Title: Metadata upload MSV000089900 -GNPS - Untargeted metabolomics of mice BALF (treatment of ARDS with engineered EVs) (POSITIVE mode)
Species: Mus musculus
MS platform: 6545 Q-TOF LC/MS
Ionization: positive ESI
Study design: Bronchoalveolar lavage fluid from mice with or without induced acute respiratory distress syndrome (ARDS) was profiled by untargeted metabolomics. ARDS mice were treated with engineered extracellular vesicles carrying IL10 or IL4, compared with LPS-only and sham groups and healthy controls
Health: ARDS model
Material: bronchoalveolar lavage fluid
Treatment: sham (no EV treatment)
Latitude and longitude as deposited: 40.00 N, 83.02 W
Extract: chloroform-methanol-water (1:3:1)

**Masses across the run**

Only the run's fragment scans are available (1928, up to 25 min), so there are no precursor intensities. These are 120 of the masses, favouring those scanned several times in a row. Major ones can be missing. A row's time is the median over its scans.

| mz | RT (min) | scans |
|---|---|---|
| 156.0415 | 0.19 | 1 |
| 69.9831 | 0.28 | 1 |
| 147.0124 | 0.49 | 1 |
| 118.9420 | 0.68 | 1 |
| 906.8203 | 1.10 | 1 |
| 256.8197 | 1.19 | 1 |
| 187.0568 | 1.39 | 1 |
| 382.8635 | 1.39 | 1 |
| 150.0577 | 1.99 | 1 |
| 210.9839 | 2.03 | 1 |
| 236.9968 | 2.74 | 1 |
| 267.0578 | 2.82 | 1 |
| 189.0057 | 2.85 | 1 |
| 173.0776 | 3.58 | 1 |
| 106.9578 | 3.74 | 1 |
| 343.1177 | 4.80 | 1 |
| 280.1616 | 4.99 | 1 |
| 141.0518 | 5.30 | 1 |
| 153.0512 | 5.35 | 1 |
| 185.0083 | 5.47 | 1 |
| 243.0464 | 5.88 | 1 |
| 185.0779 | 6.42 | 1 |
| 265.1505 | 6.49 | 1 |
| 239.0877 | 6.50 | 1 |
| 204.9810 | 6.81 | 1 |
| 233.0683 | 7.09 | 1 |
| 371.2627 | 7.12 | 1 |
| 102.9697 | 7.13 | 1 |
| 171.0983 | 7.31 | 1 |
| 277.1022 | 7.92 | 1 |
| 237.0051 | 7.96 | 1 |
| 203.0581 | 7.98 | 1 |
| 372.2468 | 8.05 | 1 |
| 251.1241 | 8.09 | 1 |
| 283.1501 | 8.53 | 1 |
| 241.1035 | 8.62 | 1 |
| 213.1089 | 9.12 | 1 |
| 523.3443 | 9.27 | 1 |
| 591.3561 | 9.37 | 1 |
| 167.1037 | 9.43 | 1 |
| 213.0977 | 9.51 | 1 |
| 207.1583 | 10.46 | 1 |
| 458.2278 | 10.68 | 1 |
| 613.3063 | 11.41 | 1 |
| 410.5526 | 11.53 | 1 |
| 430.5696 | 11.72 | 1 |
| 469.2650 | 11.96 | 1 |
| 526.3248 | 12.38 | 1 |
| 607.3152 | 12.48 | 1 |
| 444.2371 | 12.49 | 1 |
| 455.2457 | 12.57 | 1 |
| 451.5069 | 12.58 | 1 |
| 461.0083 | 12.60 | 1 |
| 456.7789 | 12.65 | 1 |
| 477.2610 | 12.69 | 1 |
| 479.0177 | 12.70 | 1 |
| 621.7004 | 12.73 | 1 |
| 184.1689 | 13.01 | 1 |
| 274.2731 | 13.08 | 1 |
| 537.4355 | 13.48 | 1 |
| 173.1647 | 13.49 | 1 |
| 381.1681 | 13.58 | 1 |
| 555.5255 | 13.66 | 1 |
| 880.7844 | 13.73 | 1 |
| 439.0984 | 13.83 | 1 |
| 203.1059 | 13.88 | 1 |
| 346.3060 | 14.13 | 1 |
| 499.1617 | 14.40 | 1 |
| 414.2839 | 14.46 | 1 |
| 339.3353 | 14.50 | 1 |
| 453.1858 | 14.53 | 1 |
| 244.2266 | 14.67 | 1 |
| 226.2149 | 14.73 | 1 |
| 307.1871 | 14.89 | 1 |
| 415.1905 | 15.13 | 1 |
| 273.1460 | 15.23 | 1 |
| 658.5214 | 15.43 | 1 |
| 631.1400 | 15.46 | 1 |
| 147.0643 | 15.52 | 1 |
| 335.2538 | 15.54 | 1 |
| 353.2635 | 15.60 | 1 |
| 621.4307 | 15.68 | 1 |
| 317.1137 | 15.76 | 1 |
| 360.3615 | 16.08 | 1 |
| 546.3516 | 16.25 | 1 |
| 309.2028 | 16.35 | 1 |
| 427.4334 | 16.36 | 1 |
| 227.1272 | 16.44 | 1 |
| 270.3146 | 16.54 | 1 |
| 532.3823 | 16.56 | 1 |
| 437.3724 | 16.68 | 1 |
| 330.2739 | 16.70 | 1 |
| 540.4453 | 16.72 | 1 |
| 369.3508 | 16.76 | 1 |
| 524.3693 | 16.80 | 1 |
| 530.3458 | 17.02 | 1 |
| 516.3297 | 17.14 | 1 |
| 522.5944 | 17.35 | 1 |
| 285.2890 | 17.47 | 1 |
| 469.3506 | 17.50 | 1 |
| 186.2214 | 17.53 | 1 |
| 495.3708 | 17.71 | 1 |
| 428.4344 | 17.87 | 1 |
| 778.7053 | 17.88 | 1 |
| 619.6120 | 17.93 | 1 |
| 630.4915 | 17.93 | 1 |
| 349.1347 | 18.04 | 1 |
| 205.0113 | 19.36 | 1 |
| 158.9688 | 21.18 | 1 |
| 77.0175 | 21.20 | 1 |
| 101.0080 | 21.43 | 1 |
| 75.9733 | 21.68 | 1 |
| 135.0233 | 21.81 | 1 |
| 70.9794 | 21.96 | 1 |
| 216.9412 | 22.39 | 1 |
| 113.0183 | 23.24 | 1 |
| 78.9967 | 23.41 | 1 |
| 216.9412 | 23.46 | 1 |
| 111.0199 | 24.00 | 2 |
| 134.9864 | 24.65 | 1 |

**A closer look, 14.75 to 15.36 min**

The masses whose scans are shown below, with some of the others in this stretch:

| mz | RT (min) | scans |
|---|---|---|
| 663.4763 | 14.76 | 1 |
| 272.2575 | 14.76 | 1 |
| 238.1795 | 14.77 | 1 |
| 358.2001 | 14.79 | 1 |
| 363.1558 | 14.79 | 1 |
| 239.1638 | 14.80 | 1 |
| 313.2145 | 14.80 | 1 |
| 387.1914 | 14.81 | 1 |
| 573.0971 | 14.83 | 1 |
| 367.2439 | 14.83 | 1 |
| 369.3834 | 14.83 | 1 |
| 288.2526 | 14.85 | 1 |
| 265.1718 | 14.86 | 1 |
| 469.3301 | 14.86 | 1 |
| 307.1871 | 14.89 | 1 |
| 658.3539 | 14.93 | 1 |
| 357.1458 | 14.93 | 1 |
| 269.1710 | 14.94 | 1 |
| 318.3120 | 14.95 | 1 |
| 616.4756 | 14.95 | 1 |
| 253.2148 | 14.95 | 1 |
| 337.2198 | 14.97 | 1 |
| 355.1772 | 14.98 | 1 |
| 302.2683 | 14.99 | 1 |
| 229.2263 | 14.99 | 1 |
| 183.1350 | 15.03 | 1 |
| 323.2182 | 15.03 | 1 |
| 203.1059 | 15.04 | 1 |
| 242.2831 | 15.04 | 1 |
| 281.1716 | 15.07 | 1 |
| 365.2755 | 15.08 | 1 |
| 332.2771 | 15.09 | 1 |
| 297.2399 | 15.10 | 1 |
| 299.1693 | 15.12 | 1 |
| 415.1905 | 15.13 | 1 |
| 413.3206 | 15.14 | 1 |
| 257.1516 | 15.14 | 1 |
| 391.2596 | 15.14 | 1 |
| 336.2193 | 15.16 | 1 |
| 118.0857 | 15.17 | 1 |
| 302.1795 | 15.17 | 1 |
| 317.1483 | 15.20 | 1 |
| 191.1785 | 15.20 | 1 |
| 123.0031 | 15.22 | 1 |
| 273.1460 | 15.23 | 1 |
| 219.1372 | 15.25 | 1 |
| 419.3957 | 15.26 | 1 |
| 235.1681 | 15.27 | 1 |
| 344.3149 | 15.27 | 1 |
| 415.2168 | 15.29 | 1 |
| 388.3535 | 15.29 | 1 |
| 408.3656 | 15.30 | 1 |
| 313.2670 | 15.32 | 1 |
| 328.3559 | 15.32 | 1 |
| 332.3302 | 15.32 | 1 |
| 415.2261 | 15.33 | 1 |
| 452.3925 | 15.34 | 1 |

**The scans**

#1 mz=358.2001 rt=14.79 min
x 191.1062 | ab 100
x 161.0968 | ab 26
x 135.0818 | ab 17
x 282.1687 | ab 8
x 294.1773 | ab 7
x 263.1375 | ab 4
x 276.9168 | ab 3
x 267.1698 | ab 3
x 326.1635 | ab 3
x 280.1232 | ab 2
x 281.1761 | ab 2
Tentatively Bisphenol A diglycidyl ether, CC(C)(c1ccc(OCC2CO2)cc1)c1ccc(OCC2CO2)cc1 (C21H24O4, [M+NH4]+). Estimated probability 0.66. Class: Benzene and substituted derivatives. This scan alone may not settle the call.
Fragment ions: 191.1062 C12H15O2+ (C9H13NO2 lost); 282.1687 C15H24NO4+ (C6H4 lost)
Candidates for C21H24O4 [M+NH4]+, with the chance of each: Bisphenol A diglycidyl ether, CC(C)(c1ccc(OCC2CO2)cc1)c1ccc(OCC2CO2)cc1 66%; CC(C)(c1ccc(OCC2CO2)cc1)c1ccc(OC2COC2)cc1 3%; CC1(Oc2ccc(C(C)(C)c3ccc(OC4(C)CO4)cc3)cc2)CO1 3%; other 28%

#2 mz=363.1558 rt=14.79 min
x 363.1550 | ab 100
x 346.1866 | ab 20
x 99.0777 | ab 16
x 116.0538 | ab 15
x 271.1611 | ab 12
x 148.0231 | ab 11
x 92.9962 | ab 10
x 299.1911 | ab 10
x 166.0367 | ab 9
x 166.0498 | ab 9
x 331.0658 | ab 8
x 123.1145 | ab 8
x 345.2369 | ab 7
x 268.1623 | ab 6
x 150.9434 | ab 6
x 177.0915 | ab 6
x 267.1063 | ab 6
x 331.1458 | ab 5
Elutes with scan 1, and the two masses fit one molecule, C21H24O4, as [M+NH4]+ there and [M+Na]+ here. The ion is then C21H24NaO4+.

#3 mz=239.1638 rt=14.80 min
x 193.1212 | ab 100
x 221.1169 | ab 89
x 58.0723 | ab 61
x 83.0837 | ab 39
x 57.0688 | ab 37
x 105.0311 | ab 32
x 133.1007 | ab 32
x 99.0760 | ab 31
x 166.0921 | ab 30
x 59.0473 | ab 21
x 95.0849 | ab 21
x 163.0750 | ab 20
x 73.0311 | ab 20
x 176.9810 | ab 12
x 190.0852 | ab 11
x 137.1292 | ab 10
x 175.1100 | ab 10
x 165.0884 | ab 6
Ion formula probably C14H23O3+. Much of the strong signal is not assigned to this ion.

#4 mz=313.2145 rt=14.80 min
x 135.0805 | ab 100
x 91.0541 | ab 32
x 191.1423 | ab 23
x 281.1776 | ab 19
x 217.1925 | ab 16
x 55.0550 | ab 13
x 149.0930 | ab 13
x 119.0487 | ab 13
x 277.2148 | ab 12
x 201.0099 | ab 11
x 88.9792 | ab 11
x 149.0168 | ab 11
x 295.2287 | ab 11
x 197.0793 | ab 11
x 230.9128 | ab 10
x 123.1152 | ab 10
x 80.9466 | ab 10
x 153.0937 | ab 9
C21H29O2+; most likely C21H28O2 as [M+H]+. No structure assigned. Estimated probability 0.76.
Fragment ions: 91.0541 C7H7+; 119.0487 C8H7O+ (C13H22O lost); 123.1152 C9H15+ (C12H14O2 lost); 135.0805 C9H11O+ (C12H18O lost); 191.1423 C13H19O+ (C8H10O lost)
Candidates for C21H28O2 [M+H]+, with the chance of each: CCC(CC)(c1cc(C)c(O)c(C)c1)c1cc(C)c(O)c(C)c1 13%; CCCCC(c1cc(C)cc(C)c1O)c1cc(C)cc(C)c1O 5%; CCC(C)C(c1ccc(OC)c(C)c1)c1ccc(OC)c(C)c1 3%; other 79%

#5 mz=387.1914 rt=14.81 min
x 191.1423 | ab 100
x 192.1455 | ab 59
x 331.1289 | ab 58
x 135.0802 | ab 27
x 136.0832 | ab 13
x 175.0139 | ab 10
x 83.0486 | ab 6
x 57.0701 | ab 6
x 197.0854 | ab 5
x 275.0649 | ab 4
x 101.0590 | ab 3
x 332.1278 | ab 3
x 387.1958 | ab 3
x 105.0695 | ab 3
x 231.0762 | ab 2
Tentative formulas, best first: C21H27N2O5+ 0.15. Losses from the precursor: C4H8 to 331.1289.

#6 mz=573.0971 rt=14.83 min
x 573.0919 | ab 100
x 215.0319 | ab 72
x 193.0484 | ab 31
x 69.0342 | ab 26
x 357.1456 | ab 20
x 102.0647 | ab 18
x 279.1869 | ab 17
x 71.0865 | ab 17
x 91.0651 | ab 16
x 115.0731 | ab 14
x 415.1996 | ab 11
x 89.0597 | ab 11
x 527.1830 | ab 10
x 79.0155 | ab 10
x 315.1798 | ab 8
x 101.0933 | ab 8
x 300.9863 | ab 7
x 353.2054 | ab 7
No annotation.

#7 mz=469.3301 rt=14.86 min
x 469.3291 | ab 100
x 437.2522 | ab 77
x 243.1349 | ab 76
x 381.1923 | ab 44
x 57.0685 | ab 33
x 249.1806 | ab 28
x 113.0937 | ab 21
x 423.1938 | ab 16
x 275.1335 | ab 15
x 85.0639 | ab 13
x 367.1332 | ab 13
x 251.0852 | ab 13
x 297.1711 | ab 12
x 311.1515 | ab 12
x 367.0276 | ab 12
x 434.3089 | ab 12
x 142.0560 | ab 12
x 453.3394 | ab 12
Ion formula probably C30H45O4+. Much of the strong signal is not assigned to this ion.

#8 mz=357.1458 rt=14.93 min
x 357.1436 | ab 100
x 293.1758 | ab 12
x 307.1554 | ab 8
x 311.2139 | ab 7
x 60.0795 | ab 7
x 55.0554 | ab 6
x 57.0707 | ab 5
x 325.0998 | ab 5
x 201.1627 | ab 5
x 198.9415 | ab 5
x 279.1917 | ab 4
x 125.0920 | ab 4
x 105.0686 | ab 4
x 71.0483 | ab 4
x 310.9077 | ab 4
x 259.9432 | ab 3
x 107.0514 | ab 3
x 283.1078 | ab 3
Unassigned.

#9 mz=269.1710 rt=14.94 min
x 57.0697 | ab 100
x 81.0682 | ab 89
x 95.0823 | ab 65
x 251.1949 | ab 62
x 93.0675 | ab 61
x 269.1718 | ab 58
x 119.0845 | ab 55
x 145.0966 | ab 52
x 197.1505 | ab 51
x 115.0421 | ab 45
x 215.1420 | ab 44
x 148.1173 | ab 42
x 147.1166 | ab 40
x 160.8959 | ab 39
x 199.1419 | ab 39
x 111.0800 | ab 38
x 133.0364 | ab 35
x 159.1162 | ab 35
Unknown.

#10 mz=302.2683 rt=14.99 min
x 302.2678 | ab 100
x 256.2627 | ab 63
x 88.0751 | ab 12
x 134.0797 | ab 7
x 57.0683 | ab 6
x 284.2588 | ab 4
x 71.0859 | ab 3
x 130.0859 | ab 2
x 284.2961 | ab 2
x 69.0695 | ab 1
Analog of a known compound (CCCCCCCCCCCCNC(CO)C(=O)O); mass difference +28.0313, +C2H4. Likely C17H35NO3, observed as [M+H]+. Likely change: C2H4 more (chain two carbons longer, or two methyls). The link is tentative.
Fragment ions: 71.0859 C5H11+; 88.0751 C4H10NO+; 134.0797 C5H12NO3+ (C12H24 lost); 256.2627 C16H34NO+ (CH2O2 lost); 284.2588 C17H34NO2+ (H2O lost); 302.2678 precursor

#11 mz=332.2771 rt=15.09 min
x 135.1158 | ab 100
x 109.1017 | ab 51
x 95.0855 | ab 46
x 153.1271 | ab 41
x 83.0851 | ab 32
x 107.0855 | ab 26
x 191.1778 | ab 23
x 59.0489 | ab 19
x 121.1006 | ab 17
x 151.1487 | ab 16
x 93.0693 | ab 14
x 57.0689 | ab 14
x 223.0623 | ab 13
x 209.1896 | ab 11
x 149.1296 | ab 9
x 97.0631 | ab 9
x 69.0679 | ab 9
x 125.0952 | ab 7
C18H38NO4+; most likely C18H34O4 as [M+NH4]+. No structure assigned. Estimated probability 0.87.
Fragment ions: 57.0689 C4H9+; 59.0489 C3H7O+; 83.0851 C6H11+; 93.0693 C7H9+; 95.0855 C7H11+; 107.0855 C8H11+; 109.1017 C8H13+; 121.1006 C9H13+; 125.0952 C8H13O+; 135.1158 C10H15+; 153.1271 C10H17O+
Candidates for C18H34O4 [M+NH4]+, with the chance of each: CC(C)CC(C)(C#CC(C)(CC(C)C)OCCO)OCCO 29%; other 71%

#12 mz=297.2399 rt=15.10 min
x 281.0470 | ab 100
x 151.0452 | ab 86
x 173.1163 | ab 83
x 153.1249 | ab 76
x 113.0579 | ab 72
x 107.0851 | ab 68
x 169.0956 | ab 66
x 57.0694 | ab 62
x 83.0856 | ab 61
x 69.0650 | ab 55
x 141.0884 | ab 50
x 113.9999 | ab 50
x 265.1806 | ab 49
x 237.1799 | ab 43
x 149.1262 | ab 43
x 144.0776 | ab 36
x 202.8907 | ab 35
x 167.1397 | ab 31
Ion formula probably C18H33O3+. This scan alone may not settle the call. Much of the strong signal is not assigned to this ion.

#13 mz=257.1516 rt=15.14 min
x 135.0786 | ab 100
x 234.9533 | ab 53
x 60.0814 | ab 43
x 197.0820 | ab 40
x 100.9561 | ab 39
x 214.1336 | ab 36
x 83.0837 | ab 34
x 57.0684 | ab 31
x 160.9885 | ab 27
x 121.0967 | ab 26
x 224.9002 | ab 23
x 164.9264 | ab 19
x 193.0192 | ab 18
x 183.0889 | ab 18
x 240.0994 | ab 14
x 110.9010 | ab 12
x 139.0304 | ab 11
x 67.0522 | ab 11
No annotation.

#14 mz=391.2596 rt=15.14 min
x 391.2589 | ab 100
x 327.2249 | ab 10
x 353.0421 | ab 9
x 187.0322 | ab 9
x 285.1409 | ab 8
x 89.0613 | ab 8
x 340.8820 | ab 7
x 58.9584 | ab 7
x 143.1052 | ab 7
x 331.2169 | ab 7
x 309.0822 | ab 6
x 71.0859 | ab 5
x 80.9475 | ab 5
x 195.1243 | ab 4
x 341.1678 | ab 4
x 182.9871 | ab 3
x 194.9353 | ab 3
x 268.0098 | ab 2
Composition C25H36NaO2+; not identified further. This ion alone may not settle the call.

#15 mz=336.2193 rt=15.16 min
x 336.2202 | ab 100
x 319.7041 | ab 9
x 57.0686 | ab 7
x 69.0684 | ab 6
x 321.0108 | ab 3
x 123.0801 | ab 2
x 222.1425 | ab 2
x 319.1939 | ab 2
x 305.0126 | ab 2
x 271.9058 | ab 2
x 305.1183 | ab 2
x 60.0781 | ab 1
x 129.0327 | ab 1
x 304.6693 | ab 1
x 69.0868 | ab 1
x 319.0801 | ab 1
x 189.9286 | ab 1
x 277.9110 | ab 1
Losses from the precursor: NH3 to 319.1939.

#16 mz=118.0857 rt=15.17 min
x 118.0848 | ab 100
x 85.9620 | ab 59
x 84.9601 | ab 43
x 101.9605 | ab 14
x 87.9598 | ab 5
Likely inorganic or metal-containing ion. Estimated probability 0.80.

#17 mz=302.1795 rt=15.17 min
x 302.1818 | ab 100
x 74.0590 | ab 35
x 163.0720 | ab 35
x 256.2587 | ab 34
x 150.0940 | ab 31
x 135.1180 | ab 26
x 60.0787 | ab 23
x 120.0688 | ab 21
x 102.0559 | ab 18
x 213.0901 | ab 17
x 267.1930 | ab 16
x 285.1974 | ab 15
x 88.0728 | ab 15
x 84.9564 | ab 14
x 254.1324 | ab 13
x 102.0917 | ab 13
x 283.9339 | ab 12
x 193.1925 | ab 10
Unassigned.

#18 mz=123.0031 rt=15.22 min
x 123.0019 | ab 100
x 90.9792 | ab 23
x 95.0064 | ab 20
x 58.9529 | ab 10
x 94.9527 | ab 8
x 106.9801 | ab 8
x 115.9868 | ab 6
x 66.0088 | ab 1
Likely inorganic or metal-containing ion. Estimated probability 0.80.

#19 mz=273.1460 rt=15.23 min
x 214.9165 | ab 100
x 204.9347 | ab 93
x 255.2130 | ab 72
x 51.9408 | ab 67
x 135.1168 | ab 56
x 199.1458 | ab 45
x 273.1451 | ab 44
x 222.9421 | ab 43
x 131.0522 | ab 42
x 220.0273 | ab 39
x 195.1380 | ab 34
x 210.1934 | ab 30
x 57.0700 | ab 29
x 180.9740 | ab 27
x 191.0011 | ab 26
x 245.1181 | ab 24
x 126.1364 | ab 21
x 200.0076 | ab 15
Losses from the precursor: C2H2O3 to 199.1458.

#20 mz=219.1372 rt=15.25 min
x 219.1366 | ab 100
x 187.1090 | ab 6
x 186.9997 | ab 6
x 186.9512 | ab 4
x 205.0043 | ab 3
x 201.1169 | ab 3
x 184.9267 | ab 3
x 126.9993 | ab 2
Ion formula probably C14H19O2+.

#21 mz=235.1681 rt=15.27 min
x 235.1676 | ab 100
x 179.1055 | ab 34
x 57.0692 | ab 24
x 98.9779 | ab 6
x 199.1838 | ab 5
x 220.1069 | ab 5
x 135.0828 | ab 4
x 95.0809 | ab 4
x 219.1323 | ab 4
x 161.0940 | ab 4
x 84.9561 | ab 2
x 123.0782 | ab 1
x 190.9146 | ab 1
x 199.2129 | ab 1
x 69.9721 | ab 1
C15H23O2+; most likely C15H22O2 as [M+H]+. No structure assigned. This scan alone may not settle the call. Estimated probability 0.83.
Fragment ions: 57.0692 C4H9+ (C11H14O2 lost); 179.1055 C11H15O2+ (C4H8 lost); 235.1676 precursor
Candidates for C15H22O2 [M+H]+, with the chance of each: Petasol, C=C(C)C1CC2(C)C(=CC1=O)CCC(O)C2C 32%; 3,5-Ditert-butyl-4-hydroxybenzaldehyde, CC(C)(C)c1cc(C=O)cc(C(C)(C)C)c1O 6%; other 62%

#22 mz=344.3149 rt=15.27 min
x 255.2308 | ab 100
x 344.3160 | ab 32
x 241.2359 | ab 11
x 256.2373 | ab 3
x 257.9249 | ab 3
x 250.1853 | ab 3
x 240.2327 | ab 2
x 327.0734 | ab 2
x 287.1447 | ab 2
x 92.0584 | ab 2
Tentative formulas, best first: C20H42NO3+ 0.39.

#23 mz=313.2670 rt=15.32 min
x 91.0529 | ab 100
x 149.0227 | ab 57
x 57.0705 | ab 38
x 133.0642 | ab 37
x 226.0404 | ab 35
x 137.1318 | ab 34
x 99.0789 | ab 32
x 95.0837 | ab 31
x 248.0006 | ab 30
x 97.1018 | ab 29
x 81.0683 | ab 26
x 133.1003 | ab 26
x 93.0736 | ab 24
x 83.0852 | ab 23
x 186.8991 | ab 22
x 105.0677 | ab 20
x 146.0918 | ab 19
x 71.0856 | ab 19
No annotation.

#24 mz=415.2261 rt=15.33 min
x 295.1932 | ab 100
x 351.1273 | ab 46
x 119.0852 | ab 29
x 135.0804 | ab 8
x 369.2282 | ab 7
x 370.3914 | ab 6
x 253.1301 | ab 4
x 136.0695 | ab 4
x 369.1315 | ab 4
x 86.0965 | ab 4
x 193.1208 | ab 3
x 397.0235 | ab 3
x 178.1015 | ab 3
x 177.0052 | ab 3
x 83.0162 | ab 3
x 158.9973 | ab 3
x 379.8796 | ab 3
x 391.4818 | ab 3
Unknown.

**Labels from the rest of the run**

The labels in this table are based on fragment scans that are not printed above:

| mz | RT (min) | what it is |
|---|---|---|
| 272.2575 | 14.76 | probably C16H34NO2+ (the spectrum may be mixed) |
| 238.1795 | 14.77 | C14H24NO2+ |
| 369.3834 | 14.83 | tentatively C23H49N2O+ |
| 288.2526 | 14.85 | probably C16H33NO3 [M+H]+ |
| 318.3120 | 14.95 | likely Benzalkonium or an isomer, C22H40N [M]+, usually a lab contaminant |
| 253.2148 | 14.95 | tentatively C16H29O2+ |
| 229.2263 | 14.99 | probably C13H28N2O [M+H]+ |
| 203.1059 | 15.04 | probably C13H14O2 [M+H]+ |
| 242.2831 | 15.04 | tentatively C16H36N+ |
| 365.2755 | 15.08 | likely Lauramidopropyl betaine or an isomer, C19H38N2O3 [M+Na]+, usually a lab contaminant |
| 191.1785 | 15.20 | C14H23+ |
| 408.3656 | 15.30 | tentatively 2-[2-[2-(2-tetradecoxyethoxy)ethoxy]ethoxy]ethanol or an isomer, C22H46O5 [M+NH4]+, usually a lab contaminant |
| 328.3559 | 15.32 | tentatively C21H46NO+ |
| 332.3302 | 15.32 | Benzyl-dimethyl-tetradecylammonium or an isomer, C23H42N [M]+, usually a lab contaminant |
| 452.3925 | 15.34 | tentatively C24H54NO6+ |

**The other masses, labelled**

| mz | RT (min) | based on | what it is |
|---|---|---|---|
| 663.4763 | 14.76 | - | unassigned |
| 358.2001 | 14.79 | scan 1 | tentatively Bisphenol A diglycidyl ether, C21H24O4 [M+NH4]+, usually a lab contaminant |
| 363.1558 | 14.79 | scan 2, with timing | probably [M+Na]+ of the molecule that gives 358.2001 (tentatively Bisphenol A diglycidyl ether), usually a lab contaminant |
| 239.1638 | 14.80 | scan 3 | tentatively C14H23O3+ (the spectrum may be mixed) |
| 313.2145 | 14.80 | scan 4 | probably C21H28O2 [M+H]+ |
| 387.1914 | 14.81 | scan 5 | unassigned |
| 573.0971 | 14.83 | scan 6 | unassigned |
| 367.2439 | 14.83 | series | likely a PEG-type polymer or detergent, one of a series 44.026 Da apart in neutral mass |
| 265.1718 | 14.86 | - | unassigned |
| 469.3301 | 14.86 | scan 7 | tentatively C30H45O4+ (the spectrum may be mixed) |
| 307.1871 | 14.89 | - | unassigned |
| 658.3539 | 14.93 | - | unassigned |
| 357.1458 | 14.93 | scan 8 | unassigned |
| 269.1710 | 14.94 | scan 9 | unassigned |
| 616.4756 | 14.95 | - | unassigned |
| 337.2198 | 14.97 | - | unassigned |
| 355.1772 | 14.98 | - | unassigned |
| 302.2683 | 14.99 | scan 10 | probably C17H35NO3 [M+H]+ |
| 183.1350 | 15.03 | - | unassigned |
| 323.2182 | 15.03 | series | likely a PEG-type polymer or detergent, one of a series 44.026 Da apart in neutral mass |
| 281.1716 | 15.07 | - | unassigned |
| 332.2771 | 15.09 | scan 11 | probably C18H34O4 [M+NH4]+ |
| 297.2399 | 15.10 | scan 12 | tentatively C18H33O3+ (the spectrum may be mixed) |
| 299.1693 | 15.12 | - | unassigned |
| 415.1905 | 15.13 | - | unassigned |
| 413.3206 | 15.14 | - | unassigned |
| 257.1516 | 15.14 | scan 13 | unassigned |
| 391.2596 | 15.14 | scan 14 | probably C25H36NaO2+ |
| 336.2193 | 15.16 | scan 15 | unassigned |
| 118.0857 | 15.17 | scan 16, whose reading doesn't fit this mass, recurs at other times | unassigned (perhaps background, or a peak's tail) |
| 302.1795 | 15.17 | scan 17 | unassigned |
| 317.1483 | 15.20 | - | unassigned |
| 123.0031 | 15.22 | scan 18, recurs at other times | probably an inorganic or metal-containing ion (perhaps background, or a peak's tail) |
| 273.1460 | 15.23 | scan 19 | unassigned |
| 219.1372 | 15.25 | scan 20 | tentatively C14H19O2+ |
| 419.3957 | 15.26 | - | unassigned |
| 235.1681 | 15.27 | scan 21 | probably C15H22O2 [M+H]+, in a PEG-type series, so probably a contaminant |
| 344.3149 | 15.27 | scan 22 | unassigned |
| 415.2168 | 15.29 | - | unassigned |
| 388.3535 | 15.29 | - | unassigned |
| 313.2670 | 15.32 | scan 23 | unassigned |
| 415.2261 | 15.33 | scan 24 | unassigned |

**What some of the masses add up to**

- At 14.79 min, 2 masses probably come from one molecule, tentatively Bisphenol A diglycidyl ether (C21H24O4), usually a lab contaminant: 358.2001 [M+NH4]+ and 363.1558 [M+Na]+.